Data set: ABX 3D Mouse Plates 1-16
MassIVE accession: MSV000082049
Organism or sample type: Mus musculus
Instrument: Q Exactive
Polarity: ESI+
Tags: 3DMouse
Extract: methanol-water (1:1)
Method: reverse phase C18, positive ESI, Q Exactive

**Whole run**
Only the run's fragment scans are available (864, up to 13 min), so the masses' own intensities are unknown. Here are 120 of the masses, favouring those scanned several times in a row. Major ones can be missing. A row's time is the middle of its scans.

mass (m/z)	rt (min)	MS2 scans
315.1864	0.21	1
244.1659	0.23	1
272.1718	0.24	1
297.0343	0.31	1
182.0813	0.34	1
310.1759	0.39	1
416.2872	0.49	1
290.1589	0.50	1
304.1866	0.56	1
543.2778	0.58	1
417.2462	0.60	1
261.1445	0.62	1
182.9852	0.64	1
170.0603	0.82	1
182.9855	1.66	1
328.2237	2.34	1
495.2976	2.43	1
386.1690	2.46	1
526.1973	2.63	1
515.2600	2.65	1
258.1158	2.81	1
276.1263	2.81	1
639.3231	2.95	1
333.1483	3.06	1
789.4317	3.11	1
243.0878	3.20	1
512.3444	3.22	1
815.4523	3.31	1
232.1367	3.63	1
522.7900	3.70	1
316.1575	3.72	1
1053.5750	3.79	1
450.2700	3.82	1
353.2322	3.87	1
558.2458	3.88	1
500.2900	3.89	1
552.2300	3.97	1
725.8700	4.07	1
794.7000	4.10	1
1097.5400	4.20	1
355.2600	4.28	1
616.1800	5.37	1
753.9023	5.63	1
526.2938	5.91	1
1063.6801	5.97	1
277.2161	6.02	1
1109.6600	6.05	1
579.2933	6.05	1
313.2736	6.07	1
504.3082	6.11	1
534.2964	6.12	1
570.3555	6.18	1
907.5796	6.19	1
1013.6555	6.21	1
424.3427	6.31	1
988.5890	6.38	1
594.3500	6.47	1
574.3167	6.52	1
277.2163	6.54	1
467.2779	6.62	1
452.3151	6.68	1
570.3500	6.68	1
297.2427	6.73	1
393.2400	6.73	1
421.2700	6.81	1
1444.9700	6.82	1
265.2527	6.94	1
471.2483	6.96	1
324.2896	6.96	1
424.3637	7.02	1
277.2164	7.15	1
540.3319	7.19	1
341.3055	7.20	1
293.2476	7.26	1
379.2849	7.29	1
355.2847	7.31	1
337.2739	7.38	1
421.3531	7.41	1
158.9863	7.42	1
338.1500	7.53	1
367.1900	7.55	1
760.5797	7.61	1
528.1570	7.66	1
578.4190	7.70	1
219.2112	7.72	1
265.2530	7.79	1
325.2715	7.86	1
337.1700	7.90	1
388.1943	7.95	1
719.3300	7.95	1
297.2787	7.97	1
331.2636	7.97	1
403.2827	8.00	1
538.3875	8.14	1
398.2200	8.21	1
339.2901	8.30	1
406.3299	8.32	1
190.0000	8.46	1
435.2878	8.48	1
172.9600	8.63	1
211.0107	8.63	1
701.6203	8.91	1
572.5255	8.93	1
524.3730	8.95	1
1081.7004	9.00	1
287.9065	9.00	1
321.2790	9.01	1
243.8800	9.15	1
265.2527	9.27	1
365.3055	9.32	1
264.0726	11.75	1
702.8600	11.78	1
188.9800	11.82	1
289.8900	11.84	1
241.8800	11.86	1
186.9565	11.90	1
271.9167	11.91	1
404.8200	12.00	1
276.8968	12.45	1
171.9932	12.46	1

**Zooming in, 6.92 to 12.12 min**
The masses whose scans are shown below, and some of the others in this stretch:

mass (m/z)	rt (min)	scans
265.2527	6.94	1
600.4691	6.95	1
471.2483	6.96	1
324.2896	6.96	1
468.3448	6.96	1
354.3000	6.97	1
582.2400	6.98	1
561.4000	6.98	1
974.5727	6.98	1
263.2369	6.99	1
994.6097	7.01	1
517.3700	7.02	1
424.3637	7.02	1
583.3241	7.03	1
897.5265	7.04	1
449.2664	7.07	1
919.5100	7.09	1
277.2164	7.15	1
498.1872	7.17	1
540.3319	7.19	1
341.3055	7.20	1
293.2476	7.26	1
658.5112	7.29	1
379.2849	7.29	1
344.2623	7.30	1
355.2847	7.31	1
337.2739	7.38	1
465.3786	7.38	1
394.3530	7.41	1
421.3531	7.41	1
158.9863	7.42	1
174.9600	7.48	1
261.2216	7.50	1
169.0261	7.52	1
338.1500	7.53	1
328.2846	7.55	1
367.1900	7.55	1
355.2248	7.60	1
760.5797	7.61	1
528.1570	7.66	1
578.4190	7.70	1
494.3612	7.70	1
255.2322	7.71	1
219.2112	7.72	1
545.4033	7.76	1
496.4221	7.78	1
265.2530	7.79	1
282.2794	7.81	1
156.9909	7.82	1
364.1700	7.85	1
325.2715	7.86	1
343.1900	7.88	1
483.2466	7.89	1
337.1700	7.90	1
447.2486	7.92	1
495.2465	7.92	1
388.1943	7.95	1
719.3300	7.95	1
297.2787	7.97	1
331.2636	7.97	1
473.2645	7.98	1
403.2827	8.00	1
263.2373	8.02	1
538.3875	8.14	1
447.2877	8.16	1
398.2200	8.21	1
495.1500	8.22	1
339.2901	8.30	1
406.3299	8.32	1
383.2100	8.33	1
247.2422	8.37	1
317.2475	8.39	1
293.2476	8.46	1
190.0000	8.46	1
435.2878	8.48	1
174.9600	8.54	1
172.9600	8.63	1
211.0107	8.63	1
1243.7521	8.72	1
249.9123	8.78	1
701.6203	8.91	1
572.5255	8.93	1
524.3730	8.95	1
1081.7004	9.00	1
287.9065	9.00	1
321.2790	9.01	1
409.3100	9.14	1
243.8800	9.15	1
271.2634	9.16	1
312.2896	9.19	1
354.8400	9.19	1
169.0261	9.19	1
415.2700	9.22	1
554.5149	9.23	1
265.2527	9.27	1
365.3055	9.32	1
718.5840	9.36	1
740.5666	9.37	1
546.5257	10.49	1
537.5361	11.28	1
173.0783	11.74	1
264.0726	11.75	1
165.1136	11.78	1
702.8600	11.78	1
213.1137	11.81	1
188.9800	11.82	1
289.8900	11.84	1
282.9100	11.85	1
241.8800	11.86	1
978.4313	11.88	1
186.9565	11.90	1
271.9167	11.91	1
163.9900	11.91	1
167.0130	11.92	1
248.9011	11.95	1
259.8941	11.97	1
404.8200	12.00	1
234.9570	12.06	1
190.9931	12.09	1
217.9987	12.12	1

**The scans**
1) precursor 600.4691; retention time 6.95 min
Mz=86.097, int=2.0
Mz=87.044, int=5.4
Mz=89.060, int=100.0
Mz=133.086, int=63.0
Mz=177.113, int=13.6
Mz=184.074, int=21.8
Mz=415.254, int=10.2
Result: Likely Polidocanol, CCCCCCCCCCCCOCCOCCOCCOCCOCCOCCOCCOCCOCCO or a close isomer (C30H62O10, [M+NH4]+). Confidence 0.84. Likely class: Organooxygen compounds.
Fragment ions:
- 415.254 C18H39O10+ (C12H27N lost)
- 177.113 C8H17O4+
- 133.086 C6H13O3+
- 89.060 C4H9O2+
- 87.044 C4H7O2+

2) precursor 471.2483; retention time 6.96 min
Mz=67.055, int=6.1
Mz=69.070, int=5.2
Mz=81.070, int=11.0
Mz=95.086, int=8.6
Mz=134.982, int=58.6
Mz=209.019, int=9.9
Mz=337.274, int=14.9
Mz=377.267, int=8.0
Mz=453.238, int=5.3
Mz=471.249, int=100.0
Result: Tentatively CCCCCC=CCC=CCCCCCCCC(=O)OCC(O)COP(=O)(O)OC or a related isomer (C22H41O7P, [M+Na]+). Confidence 0.56. Likely class: Glycerophospholipids.
Fragment ions:
- 471.249 precursor
- 453.238 C22H39NaO6P+ (H2O lost)
- 377.267 C21H38NaO4+ (CH3O3P lost)
- 337.274 C21H37O3+ (CH4NaO4P lost)
- 209.019 C4H11NaO6P+
- 134.982 CH5NaO4P+
- 95.086 C7H11+
- 81.070 C6H9+
- 69.070 C5H9+
- 67.055 C5H7+

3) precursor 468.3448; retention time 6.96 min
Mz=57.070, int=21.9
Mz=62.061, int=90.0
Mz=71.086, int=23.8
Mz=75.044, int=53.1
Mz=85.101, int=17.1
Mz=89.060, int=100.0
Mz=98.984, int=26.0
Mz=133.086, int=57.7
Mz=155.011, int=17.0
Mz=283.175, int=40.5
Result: A weak lead: LPE O-18:0, C23H50NO6P, [M+H]+. Confidence 0.58.
Fragment ions:
- 155.011 C3H8O5P+
- 98.984 H4O4P+
- 85.101 C6H13+
- 75.044 C3H7O2+
- 71.086 C5H11+
- 62.061 C2H8NO+
- 57.070 C4H9+

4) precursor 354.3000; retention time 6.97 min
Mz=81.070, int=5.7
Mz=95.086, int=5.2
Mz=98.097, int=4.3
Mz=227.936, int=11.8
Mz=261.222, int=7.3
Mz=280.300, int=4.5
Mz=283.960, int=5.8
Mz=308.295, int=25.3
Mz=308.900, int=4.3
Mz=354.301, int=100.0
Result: C21H40NO3+; most likely C21H39NO3 as [M+H]+. No structure assigned. Confidence 0.85.
Fragment ions:
- 354.301 precursor
- 308.295 C20H38NO+ (CH2O2 lost)
- 280.300 C19H38N+ (C2H2O3 lost)
- 261.222 C18H29O+
- 98.097 C6H12N+
- 95.086 C7H11+
- 81.070 C6H9+

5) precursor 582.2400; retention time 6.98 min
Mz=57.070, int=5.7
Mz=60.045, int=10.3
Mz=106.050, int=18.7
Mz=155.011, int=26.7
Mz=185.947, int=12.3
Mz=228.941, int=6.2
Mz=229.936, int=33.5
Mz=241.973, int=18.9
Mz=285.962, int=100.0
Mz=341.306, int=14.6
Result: By mass alone: 106.050 C3H8NO3+, 60.045 C2H6NO+, 57.070 C4H9+.

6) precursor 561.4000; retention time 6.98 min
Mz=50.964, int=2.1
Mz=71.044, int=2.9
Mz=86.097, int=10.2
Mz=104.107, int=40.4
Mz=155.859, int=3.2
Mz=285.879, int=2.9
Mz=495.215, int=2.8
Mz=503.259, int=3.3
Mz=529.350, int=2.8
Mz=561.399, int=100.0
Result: By mass alone: 104.107 C5H14NO+, 86.097 C5H12N+.

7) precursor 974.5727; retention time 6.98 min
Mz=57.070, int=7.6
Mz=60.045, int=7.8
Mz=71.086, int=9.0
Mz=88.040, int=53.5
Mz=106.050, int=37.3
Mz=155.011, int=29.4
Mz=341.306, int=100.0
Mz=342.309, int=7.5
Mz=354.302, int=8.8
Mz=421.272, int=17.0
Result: By mass alone: 106.050 C3H8NO3+, 88.040 C3H6NO2+, 71.086 C5H11+, 60.045 C2H6NO+, 57.070 C4H9+.

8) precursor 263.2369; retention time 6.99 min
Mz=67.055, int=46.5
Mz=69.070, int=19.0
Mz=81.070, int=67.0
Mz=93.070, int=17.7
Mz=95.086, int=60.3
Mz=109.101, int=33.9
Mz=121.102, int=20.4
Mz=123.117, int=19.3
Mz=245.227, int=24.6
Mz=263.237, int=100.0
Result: The ion is C18H31O+. Confidence 1.00.
Fragment ions:
- 263.237 precursor
- 245.227 C18H29+ (H2O lost)
- 123.117 C9H15+ (C9H16O lost)
- 121.102 C9H13+ (C9H18O lost)
- 109.101 C8H13+ (C10H18O lost)
- 95.086 C7H11+ (C11H20O lost)
- 93.070 C7H9+ (C11H22O lost)
- 81.070 C6H9+ (C12H22O lost)
- 69.070 C5H9+ (C13H22O lost)
- 67.055 C5H7+ (C13H24O lost)

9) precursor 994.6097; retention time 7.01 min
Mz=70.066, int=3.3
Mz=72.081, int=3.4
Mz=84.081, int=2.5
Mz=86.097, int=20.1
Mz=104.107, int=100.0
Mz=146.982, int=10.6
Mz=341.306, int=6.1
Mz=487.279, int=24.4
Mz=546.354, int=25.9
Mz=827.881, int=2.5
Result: By mass alone: 104.107 C5H14NO+, 86.097 C5H12N+.

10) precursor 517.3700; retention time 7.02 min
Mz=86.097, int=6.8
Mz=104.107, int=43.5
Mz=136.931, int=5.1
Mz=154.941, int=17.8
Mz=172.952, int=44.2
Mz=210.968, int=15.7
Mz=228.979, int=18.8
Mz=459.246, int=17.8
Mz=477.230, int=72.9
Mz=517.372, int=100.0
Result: Tentative composition C26H54NaO8+. This ion alone may not settle the call. Some main peaks are unassigned, so the spectrum may be mixed.

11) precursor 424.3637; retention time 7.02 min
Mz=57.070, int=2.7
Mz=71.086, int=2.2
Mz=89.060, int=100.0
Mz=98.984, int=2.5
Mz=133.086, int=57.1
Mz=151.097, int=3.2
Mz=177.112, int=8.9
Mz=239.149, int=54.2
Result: Likely Laureth-5, CCCCCCCCCCCCOCCOCCOCCOCCOCCO or a close isomer (C22H46O6, [M+NH4]+). Confidence 0.78.
Fragment ions:
- 239.149 C10H23O6+ (C12H27N lost)
Chance of each structure for C22H46O6 [M+NH4]+:
- Laureth-5, CCCCCCCCCCCCOCCOCCOCCOCCOCCO, p=0.49
- CCCCCCCCCCC(C)OCCOCCOCCOCCOCCO, p=0.17
- CCCCCCCCCC(CC)OCCOCCOCCOCCOCCO, p=0.09
- CCCCCCCC(CCCC)OCCOCCOCCOCCOCCO, p=0.04
- something else, p=0.21

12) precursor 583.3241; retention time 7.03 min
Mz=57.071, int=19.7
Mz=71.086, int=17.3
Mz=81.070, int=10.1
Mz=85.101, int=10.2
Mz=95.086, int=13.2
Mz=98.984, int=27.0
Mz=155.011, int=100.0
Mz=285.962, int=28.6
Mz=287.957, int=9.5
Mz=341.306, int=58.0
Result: Likely the lipid LPI 18:0 (C27H53O12P, [M+H-H2O]+). This scan alone may not settle the call. Confidence 0.76.
Fragment ions:
- 341.306 C21H41O3+
- 155.011 C3H8O5P+
- 98.984 H4O4P+
- 95.086 C7H11+
- 85.101 C6H13+
- 81.070 C6H9+
- 71.086 C5H11+
- 57.071 C4H9+

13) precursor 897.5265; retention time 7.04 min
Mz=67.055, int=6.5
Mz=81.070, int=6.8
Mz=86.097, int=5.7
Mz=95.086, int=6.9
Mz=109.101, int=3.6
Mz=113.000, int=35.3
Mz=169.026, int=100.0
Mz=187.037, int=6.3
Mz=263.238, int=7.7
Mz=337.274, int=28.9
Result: Tentative composition C44H83O14P2+. This ion alone may not settle the call. Confidence 0.71.
Fragment ions:
- 337.274 C21H37O3+
- 263.238 C18H31O+
- 187.037 C4H12O6P+
- 169.026 C4H10O5P+
- 113.000 CH6O4P+
- 95.086 C7H11+
- 81.070 C6H9+
- 67.055 C5H7+

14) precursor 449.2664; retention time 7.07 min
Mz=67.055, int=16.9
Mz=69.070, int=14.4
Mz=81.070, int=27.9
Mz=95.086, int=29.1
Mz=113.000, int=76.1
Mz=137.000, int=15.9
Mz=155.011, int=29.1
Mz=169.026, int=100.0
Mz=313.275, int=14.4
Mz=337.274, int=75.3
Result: C22H42O7P+; most likely C22H41O7P as [M+H]+. No structure assigned. Confidence 0.93.
Fragment ions:
- 337.274 C21H37O3+ (CH5O4P lost)
- 313.275 C19H37O3+ (C3H5O4P lost)
- 169.026 C4H10O5P+
- 155.011 C3H8O5P+
- 137.000 C3H6O4P+
- 113.000 CH6O4P+
- 95.086 C7H11+
- 81.070 C6H9+
- 69.070 C5H9+
- 67.055 C5H7+
Chance of each structure for C22H41O7P [M+H]+:
- CCCCCC=CCC=CCCCCCCCC(=O)OCC(O)COP(=O)(O)OC, p=0.44
- CCCCCC=CCC=CCCCCCCCC(=O)OC(CO)COP(=O)(O)OC (in silico), p=0.05
- something else, p=0.51

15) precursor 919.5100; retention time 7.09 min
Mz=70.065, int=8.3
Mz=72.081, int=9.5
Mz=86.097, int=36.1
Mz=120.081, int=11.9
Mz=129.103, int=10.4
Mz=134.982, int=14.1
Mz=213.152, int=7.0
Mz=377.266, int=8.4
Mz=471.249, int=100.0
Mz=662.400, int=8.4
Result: Elutes with scan 14, and the two masses fit one molecule, C22H41O7P, as [M+H]+ there and [2M+Na]+ here. Without that clue: By mass alone: 129.103 C6H13N2O+, 120.081 C8H10N+, 86.097 C5H12N+, 72.081 C4H10N+, 70.065 C4H8N+.

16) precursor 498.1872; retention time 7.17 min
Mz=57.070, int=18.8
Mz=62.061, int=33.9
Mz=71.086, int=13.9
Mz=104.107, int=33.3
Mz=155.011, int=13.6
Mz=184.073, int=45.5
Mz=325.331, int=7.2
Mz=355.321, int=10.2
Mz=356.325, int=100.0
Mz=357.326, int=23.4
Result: By mass alone: 104.107 C5H14NO+, 71.086 C5H11+, 62.061 C2H8NO+, 57.070 C4H9+.

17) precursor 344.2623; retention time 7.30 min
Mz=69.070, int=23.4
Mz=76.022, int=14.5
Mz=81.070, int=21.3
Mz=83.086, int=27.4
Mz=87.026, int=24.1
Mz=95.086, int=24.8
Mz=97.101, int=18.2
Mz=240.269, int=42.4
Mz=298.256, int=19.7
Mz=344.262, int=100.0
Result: C19H38NO2S+; most likely C19H37NO2S as [M+H]+. No structure assigned. Confidence 0.96. Likely class: Carboxylic acids and derivatives.
Fragment ions:
- 344.262 precursor
- 298.256 C18H36NS+ (CH2O2 lost)
- 240.269 C16H34N+ (C3H4O2S lost)
- 97.101 C7H13+
- 95.086 C7H11+
- 87.026 C4H7S+
- 83.086 C6H11+
- 81.070 C6H9+
- 76.022 C2H6NS+
- 69.070 C5H9+
Chance of each structure for C19H37NO2S [M+H]+:
- CCCCCCCCCCCCCCCC1NC(C(=O)O)CS1 (in silico), p=0.21
- something else, p=0.79

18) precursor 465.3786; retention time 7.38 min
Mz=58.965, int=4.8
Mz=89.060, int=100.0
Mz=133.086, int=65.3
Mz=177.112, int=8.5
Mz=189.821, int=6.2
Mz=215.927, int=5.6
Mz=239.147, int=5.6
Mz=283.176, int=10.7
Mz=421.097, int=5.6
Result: C25H53O7+; most likely C25H52O7 as [M+H]+. No structure assigned. Confidence 0.98.
Fragment ions:
- 283.176 C12H27O7+ (C13H26 lost)
Chance of each structure for C25H52O7 [M+H]+:
- CCCCCCCCCCCCCOCCOCCOCCOCCOCCOCCO, p=0.18
- CCCCCCCCCCCC(C)OCCOCCOCCOCCOCCOCCO (in silico), p=0.09
- something else, p=0.73

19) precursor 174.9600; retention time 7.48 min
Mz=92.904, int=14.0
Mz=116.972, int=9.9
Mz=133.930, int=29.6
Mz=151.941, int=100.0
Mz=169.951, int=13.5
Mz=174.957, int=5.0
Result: Reads as inorganic or metal-containing ion. Confidence 0.80.

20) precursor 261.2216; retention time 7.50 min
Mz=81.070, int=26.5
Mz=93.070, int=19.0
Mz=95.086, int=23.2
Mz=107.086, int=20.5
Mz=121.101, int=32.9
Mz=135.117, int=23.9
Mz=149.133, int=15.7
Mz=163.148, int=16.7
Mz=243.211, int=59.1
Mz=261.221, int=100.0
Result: A weak lead: FA 18:3, C18H30O2, [M+H-H2O]+. Confidence 0.53.
Fragment ions:
- 261.221 precursor
- 243.211 C18H27+ (H2O lost)
- 163.148 C12H19+ (C6H10O lost)
- 149.133 C11H17+ (C7H12O lost)
- 135.117 C10H15+ (C8H14O lost)
- 121.101 C9H13+ (C9H16O lost)
- 107.086 C8H11+ (C10H18O lost)
- 95.086 C7H11+ (C11H18O lost)
- 93.070 C7H9+ (C11H20O lost)
- 81.070 C6H9+ (C12H20O lost)

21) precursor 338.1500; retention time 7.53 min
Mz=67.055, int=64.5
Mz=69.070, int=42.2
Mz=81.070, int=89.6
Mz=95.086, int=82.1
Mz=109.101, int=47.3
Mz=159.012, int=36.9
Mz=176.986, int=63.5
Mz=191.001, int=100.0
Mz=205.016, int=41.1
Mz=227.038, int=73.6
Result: By mass alone: 109.101 C8H13+, 95.086 C7H11+, 81.070 C6H9+, 69.070 C5H9+, 67.055 C5H7+.

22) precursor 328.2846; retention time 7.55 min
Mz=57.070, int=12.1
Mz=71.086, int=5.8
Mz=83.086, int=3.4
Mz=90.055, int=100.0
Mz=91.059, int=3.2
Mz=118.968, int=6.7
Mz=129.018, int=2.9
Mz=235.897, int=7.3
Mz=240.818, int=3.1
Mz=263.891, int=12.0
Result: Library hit: Ala-C16:0; C19H37NO3; [M+H]+; CCCCCCCCCCCCCCCC(=O)NC(C)C(=O)O. Chain, branch and double-bond positions are not determined.
Fragment ions:
- 90.055 C3H8NO2+
- 71.086 C5H11+
- 57.070 C4H9+

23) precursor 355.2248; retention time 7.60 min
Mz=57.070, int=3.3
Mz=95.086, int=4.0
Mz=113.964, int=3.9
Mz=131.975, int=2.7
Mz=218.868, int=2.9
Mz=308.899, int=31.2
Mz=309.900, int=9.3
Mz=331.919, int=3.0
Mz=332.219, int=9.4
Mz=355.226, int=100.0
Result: Tentative composition C21H32NaO3+. This scan alone may not settle the call.

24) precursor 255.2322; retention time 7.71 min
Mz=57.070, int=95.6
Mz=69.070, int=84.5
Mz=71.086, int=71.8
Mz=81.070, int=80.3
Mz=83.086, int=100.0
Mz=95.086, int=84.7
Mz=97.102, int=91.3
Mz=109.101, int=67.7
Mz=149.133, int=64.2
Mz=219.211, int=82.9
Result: The ion is C16H31O2+. Confidence 1.00.
Fragment ions:
- 219.211 C16H27+ (2 H2O lost)
- 109.101 C8H13+ (C8H18O2 lost)
- 97.102 C7H13+ (C9H18O2 lost)
- 95.086 C7H11+ (C9H20O2 lost)
- 83.086 C6H11+ (C10H20O2 lost)
- 81.070 C6H9+ (C10H22O2 lost)
- 71.086 C5H11+ (C11H20O2 lost)
- 69.070 C5H9+ (C11H22O2 lost)
- 57.070 C4H9+ (C12H22O2 lost)

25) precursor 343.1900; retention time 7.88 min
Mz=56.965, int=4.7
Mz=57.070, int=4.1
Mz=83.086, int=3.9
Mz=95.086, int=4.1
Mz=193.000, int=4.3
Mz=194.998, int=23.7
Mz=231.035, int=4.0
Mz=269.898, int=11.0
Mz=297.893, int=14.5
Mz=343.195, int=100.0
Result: By mass alone: 95.086 C7H11+, 83.086 C6H11+, 57.070 C4H9+.

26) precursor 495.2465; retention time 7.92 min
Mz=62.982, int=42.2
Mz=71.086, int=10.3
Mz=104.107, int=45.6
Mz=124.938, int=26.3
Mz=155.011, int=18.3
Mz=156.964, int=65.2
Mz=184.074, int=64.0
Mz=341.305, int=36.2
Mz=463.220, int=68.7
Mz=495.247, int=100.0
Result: Mass differences fit CH4O to 463.220. By mass alone: 104.107 C5H14NO+, 71.086 C5H11+.

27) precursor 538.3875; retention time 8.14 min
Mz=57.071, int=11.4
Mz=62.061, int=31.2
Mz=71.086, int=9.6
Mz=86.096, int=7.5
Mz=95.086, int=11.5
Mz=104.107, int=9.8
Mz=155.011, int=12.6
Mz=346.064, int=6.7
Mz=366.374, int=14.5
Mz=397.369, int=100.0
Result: The ion is C27H57NO7P+. Confidence 1.00.
Fragment ions:
- 397.369 C25H49O3+ (C2H8NO4P lost)
- 366.374 C24H48NO+ (C3H9O6P lost)
- 155.011 C3H8O5P+
- 104.107 C5H14NO+
- 95.086 C7H11+
- 86.096 C5H12N+
- 71.086 C5H11+
- 62.061 C2H8NO+
- 57.071 C4H9+

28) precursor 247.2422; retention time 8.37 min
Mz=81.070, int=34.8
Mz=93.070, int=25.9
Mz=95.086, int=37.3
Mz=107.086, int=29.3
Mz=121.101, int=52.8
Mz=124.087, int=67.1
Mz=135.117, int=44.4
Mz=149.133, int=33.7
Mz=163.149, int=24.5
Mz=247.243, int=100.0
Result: The ion is C18H31+. Confidence 1.00.
Fragment ions:
- 247.243 precursor
- 163.149 C12H19+ (C6H12 lost)
- 149.133 C11H17+ (C7H14 lost)
- 135.117 C10H15+ (C8H16 lost)
- 121.101 C9H13+ (C9H18 lost)
- 107.086 C8H11+ (C10H20 lost)
- 95.086 C7H11+ (C11H20 lost)
- 93.070 C7H9+ (C11H22 lost)
- 81.070 C6H9+ (C12H22 lost)

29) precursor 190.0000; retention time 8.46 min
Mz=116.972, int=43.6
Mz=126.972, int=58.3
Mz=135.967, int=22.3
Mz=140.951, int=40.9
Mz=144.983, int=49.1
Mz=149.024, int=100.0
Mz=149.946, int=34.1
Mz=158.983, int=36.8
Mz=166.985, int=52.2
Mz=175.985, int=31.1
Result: Reads as inorganic or metal-containing ion. Confidence 0.80.

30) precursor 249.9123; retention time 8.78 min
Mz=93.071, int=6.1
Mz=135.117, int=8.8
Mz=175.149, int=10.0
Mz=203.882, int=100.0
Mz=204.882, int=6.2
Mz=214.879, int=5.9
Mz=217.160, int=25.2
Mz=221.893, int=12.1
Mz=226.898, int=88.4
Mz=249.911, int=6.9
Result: Reads as inorganic or metal-containing ion. Confidence 0.80.

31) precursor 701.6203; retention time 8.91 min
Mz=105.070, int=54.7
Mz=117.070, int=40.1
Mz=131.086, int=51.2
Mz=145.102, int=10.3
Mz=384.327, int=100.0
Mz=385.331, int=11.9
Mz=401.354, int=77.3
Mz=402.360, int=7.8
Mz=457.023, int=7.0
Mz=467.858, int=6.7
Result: Tentatively CCCCCCC(O)CCCCCCCCCCC(=O)NCc1cccc(CNC(=O)CCCCCCCCCCC(O)CCCCCC)c1 or a related isomer (C44H80N2O4, [M+H]+). Confidence 0.51.
Fragment ions:
- 401.354 C26H45N2O+
- 384.327 C26H42NO+
- 145.102 C11H13+
- 131.086 C10H11+
- 117.070 C9H9+
- 105.070 C8H9+

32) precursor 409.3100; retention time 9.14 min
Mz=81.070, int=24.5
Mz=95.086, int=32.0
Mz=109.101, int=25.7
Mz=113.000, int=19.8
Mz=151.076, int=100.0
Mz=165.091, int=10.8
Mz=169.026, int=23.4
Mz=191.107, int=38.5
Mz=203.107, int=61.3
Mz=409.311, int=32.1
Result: The ion is C28H41O2+. Confidence 0.99.
Fragment ions:
- 409.311 precursor
- 203.107 C13H15O2+
- 191.107 C12H15O2+
- 165.091 C10H13O2+
- 151.076 C9H11O2+
- 109.101 C8H13+
- 95.086 C7H11+
- 81.070 C6H9+
Chance of each structure for C28H42O3 [M+H-H2O]+:
- 13'-Hydroxy-gamma-tocotrienol, CC(=CCCC(C)=CCCC(C)=CCCC1(C)CCc2cc(O)c(C)c(C)c2O1)CO, p=0.11
- something else, p=0.89

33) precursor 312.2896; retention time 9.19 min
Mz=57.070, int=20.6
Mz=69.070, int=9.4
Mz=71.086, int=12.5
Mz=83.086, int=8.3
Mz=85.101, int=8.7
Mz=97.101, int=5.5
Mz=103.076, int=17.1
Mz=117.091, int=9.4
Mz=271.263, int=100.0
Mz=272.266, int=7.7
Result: Tentative composition C19H38NO2+. Confidence 0.75.
Fragment ions:
- 271.263 C17H35O2+ (C2H3N lost)
- 117.091 C6H13O2+ (C13H25N lost)
- 103.076 C5H11O2+
- 97.101 C7H13+
- 85.101 C6H13+
- 83.086 C6H11+
- 71.086 C5H11+
- 69.070 C5H9+
- 57.070 C4H9+

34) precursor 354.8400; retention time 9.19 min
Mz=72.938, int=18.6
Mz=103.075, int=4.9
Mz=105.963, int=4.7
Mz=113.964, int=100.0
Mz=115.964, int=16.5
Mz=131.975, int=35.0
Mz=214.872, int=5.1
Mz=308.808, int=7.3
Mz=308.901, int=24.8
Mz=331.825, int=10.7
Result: Reads as inorganic or metal-containing ion. Confidence 0.80.

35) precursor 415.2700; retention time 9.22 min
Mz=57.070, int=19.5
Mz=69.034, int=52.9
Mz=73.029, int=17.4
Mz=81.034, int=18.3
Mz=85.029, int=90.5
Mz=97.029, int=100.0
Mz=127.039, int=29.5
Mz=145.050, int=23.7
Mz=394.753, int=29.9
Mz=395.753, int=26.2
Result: Tentative formulas, best first: C22H39O7+, score 0.55. The first would be C22H38O7 as [M+H]+. Assuming C22H39O7+: peaks explained: 145.050 C6H9O4+, 127.039 C6H7O3+, 97.029 C5H5O2+, 85.029 C4H5O2+, 81.034 C5H5O+, 73.029 C3H5O2+, 69.034 C4H5O+, 57.070 C4H9+.

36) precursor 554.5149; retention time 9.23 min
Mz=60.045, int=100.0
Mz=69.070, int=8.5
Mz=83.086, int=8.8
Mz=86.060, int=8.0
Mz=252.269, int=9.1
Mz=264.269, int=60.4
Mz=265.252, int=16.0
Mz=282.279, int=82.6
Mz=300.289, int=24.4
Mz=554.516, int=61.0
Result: The ion is C34H68NO4+. Confidence 1.00.
Fragment ions:
- 554.516 precursor
- 300.289 C18H38NO2+
- 282.279 C18H36NO+
- 265.252 C18H33O+
- 264.269 C18H34N+
- 252.269 C17H34N+
- 86.060 C4H8NO+
- 83.086 C6H11+
- 69.070 C5H9+
- 60.045 C2H6NO+

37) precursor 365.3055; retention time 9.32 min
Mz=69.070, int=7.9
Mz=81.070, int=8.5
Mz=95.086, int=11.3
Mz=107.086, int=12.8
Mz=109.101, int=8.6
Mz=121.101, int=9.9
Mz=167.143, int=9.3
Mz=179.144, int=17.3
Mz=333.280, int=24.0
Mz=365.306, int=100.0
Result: The ion is C23H41O3+. Confidence 1.00.
Fragment ions:
- 365.306 precursor
- 333.280 C22H37O2+ (CH4O lost)
- 179.144 C12H19O+ (C11H22O2 lost)
- 167.143 C11H19O+ (C12H22O2 lost)
- 121.101 C9H13+
- 109.101 C8H13+
- 107.086 C8H11+
- 95.086 C7H11+
- 81.070 C6H9+
- 69.070 C5H9+

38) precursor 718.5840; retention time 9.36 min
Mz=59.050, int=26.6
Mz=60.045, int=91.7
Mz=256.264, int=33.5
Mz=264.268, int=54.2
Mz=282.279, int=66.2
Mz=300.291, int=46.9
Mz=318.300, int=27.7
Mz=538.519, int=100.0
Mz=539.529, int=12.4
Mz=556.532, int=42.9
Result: [M+H]+ of HexCer 34:0;O3, C40H79NO9. Confidence 0.98.
Fragment ions:
- 556.532 C34H70NO4+ (C6H10O5 lost)
- 538.519 C34H68NO3+ (C6H12O6 lost)
- 318.300 C18H40NO3+
- 300.291 C18H38NO2+
- 282.279 C18H36NO+
- 264.268 C18H34N+
- 256.264 C16H34NO+
- 60.045 C2H6NO+
- 59.050 C3H7O+

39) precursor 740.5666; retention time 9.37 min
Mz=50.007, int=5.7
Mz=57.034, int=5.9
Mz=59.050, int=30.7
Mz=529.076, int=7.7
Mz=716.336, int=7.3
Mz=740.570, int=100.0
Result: Comes out with scan 38, and the two masses fit one molecule, C40H79NO9, as [M+H]+ there and [M+Na]+ here. [M+Na]+ of HexCer 34:0;O3, C40H79NO9. This ion alone may not settle the call. Confidence 0.92.
Fragment ions:
- 740.570 precursor
- 59.050 C3H7O+
- 57.034 C3H5O+

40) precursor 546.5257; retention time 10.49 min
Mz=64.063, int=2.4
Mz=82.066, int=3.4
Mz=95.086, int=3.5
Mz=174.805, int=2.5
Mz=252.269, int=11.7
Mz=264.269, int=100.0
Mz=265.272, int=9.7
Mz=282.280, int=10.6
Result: Cer 18:1;O2/18:1, C36H69NO3, [M+H-H2O]+; ceramide by its class-specific fragments.
Fragment ions:
- 282.280 C18H36NO+
- 264.269 C18H34N+
- 252.269 C17H34N+

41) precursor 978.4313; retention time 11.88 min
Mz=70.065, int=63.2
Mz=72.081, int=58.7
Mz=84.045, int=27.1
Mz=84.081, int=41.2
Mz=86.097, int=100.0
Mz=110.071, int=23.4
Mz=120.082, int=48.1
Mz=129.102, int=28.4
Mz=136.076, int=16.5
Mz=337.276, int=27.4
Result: By mass alone: 136.076 C8H10NO+, 129.102 C6H13N2O+, 120.082 C8H10N+, 110.071 C5H8N3+, 86.097 C5H12N+, 84.081 C5H10N+, 84.045 C4H6NO+, 72.081 C4H10N+, 70.065 C4H8N+.

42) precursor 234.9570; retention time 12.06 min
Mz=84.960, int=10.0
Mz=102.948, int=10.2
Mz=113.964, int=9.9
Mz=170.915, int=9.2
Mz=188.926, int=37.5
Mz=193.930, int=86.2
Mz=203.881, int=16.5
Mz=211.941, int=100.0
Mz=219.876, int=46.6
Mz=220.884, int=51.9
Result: Reads as inorganic or metal-containing ion. Confidence 0.80.

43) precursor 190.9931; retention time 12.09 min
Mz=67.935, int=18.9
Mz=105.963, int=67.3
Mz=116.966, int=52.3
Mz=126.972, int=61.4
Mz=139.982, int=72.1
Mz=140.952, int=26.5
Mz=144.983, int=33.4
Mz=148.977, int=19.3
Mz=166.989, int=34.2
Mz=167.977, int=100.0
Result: Reads as inorganic or metal-containing ion. Confidence 0.65.

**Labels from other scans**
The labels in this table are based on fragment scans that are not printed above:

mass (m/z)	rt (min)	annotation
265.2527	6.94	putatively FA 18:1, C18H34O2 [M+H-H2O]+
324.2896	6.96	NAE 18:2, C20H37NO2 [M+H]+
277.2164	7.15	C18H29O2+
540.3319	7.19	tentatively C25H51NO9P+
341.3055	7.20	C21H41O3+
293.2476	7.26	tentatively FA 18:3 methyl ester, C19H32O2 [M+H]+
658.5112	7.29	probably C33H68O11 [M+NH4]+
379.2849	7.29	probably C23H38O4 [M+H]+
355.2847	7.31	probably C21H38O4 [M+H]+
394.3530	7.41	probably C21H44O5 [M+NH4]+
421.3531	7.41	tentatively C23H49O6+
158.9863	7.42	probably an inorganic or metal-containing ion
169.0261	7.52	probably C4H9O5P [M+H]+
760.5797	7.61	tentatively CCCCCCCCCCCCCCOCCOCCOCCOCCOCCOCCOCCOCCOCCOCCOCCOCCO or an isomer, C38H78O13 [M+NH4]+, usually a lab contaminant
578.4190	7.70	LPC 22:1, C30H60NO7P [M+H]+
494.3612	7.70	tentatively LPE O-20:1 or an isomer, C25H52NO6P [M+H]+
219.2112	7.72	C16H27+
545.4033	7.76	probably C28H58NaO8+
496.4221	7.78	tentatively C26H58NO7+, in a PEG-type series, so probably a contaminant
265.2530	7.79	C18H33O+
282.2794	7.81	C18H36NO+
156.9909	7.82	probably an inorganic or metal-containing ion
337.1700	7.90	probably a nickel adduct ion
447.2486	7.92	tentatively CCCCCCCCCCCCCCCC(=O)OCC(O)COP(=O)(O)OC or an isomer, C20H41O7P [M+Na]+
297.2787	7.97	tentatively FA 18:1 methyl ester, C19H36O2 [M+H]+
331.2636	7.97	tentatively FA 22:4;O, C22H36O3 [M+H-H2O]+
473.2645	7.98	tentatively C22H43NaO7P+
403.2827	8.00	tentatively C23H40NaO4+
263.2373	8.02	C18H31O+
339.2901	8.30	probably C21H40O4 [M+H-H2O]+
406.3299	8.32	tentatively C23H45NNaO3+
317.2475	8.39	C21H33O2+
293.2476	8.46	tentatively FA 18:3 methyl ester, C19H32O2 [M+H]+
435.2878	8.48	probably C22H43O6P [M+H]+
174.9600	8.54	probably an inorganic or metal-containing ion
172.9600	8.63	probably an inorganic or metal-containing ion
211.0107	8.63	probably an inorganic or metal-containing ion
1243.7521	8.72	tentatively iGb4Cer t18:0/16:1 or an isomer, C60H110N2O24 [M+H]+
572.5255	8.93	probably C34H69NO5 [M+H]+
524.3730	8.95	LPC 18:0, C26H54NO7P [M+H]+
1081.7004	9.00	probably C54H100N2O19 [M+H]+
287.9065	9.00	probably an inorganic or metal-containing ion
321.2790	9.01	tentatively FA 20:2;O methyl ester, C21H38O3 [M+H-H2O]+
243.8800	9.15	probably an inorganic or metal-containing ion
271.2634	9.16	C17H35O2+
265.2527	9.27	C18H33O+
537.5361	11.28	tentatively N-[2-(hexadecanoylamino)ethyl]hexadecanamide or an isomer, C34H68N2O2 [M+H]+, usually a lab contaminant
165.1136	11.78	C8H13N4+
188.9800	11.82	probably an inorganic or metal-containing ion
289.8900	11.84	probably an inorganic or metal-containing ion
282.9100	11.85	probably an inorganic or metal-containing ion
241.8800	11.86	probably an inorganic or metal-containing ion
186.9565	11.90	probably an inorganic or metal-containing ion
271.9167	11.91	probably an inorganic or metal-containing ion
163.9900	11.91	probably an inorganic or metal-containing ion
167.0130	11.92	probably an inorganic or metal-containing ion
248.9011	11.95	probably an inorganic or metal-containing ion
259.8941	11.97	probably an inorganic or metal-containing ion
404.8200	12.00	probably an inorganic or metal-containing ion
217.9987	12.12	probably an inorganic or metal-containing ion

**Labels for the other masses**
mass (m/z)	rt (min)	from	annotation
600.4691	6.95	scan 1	likely Polidocanol or an isomer, C30H62O10 [M+NH4]+, usually a lab contaminant
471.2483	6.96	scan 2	tentatively CCCCCC=CCC=CCCCCCCCC(=O)OCC(O)COP(=O)(O)OC or an isomer, C22H41O7P [M+Na]+
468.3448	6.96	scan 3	tentatively LPE O-18:0, C23H50NO6P [M+H]+
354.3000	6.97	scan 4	probably C21H39NO3 [M+H]+
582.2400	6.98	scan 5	unlabelled
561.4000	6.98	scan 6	unlabelled
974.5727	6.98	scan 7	unlabelled
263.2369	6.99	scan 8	C18H31O+
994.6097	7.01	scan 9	unlabelled
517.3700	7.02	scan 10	tentatively C26H54NaO8+ (the spectrum may be mixed)
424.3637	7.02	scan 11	likely Laureth-5 or an isomer, C22H46O6 [M+NH4]+, usually a lab contaminant
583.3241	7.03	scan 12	likely LPI 18:0, C27H53O12P [M+H-H2O]+
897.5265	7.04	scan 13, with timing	probably [2M+H]+ of the molecule that gives 449.2664 (C22H41O7P)
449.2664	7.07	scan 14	probably C22H41O7P [M+H]+
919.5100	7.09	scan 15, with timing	probably [2M+Na]+ of the molecule that gives 449.2664 (C22H41O7P)
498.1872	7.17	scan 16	unlabelled
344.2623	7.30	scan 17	probably C19H37NO2S [M+H]+
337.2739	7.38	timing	probably [M+H-H2O]+ of the molecule that gives 355.2847 (C21H38O4)
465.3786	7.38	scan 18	probably C25H52O7 [M+H]+
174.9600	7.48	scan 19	probably an inorganic or metal-containing ion
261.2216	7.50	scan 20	tentatively FA 18:3, C18H30O2 [M+H-H2O]+
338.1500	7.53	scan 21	unlabelled
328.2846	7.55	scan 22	putatively Ala-C16:0 or an isomer, C19H37NO3 [M+H]+
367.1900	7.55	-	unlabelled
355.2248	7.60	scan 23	tentatively C21H32NaO3+
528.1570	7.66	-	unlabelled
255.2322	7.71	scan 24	C16H31O2+
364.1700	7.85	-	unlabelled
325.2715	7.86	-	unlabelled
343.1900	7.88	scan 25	unlabelled
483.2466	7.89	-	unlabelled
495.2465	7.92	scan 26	unlabelled
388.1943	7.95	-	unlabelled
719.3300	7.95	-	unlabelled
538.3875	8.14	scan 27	C27H57NO7P+
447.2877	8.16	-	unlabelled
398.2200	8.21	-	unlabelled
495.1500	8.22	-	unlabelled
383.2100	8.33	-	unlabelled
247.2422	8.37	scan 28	C18H31+
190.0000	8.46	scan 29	probably an inorganic or metal-containing ion
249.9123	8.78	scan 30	probably an inorganic or metal-containing ion
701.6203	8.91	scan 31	tentatively CCCCCCC(O)CCCCCCCCCCC(=O)NCc1cccc(CNC(=O)CCCCCCCCCCC(O)CCCCCC)c1 or an isomer, C44H80N2O4 [M+H]+, usually a lab contaminant
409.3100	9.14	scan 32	C28H41O2+
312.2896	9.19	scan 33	tentatively C19H38NO2+
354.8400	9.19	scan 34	probably an inorganic or metal-containing ion
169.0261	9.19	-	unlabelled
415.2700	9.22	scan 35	unlabelled
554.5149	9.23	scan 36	C34H68NO4+
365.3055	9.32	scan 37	C23H41O3+
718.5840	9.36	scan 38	HexCer 34:0;O3, C40H79NO9 [M+H]+
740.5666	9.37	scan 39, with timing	probably [M+Na]+ of the molecule that gives 718.5840 (HexCer 34:0;O3)
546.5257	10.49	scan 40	Cer 18:1;O2/18:1, C36H69NO3 [M+H-H2O]+
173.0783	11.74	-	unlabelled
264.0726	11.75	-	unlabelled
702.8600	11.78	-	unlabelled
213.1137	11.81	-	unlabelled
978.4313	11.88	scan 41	unlabelled
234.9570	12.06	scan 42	probably an inorganic or metal-containing ion
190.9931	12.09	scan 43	probably an inorganic or metal-containing ion

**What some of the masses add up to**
- At 7.07 min, 3 masses probably come from one molecule, C22H41O7P: 449.2664 [M+H]+, 897.5265 [2M+H]+ and 919.5100 [2M+Na]+.
- At 7.31 min, 2 masses probably come from one molecule, C21H38O4: 355.2847 [M+H]+ and 337.2739 [M+H-H2O]+.
- At 9.36 min, 2 masses probably come from one molecule, HexCer 34:0;O3 (C40H79NO9): 718.5840 [M+H]+ and 740.5666 [M+Na]+.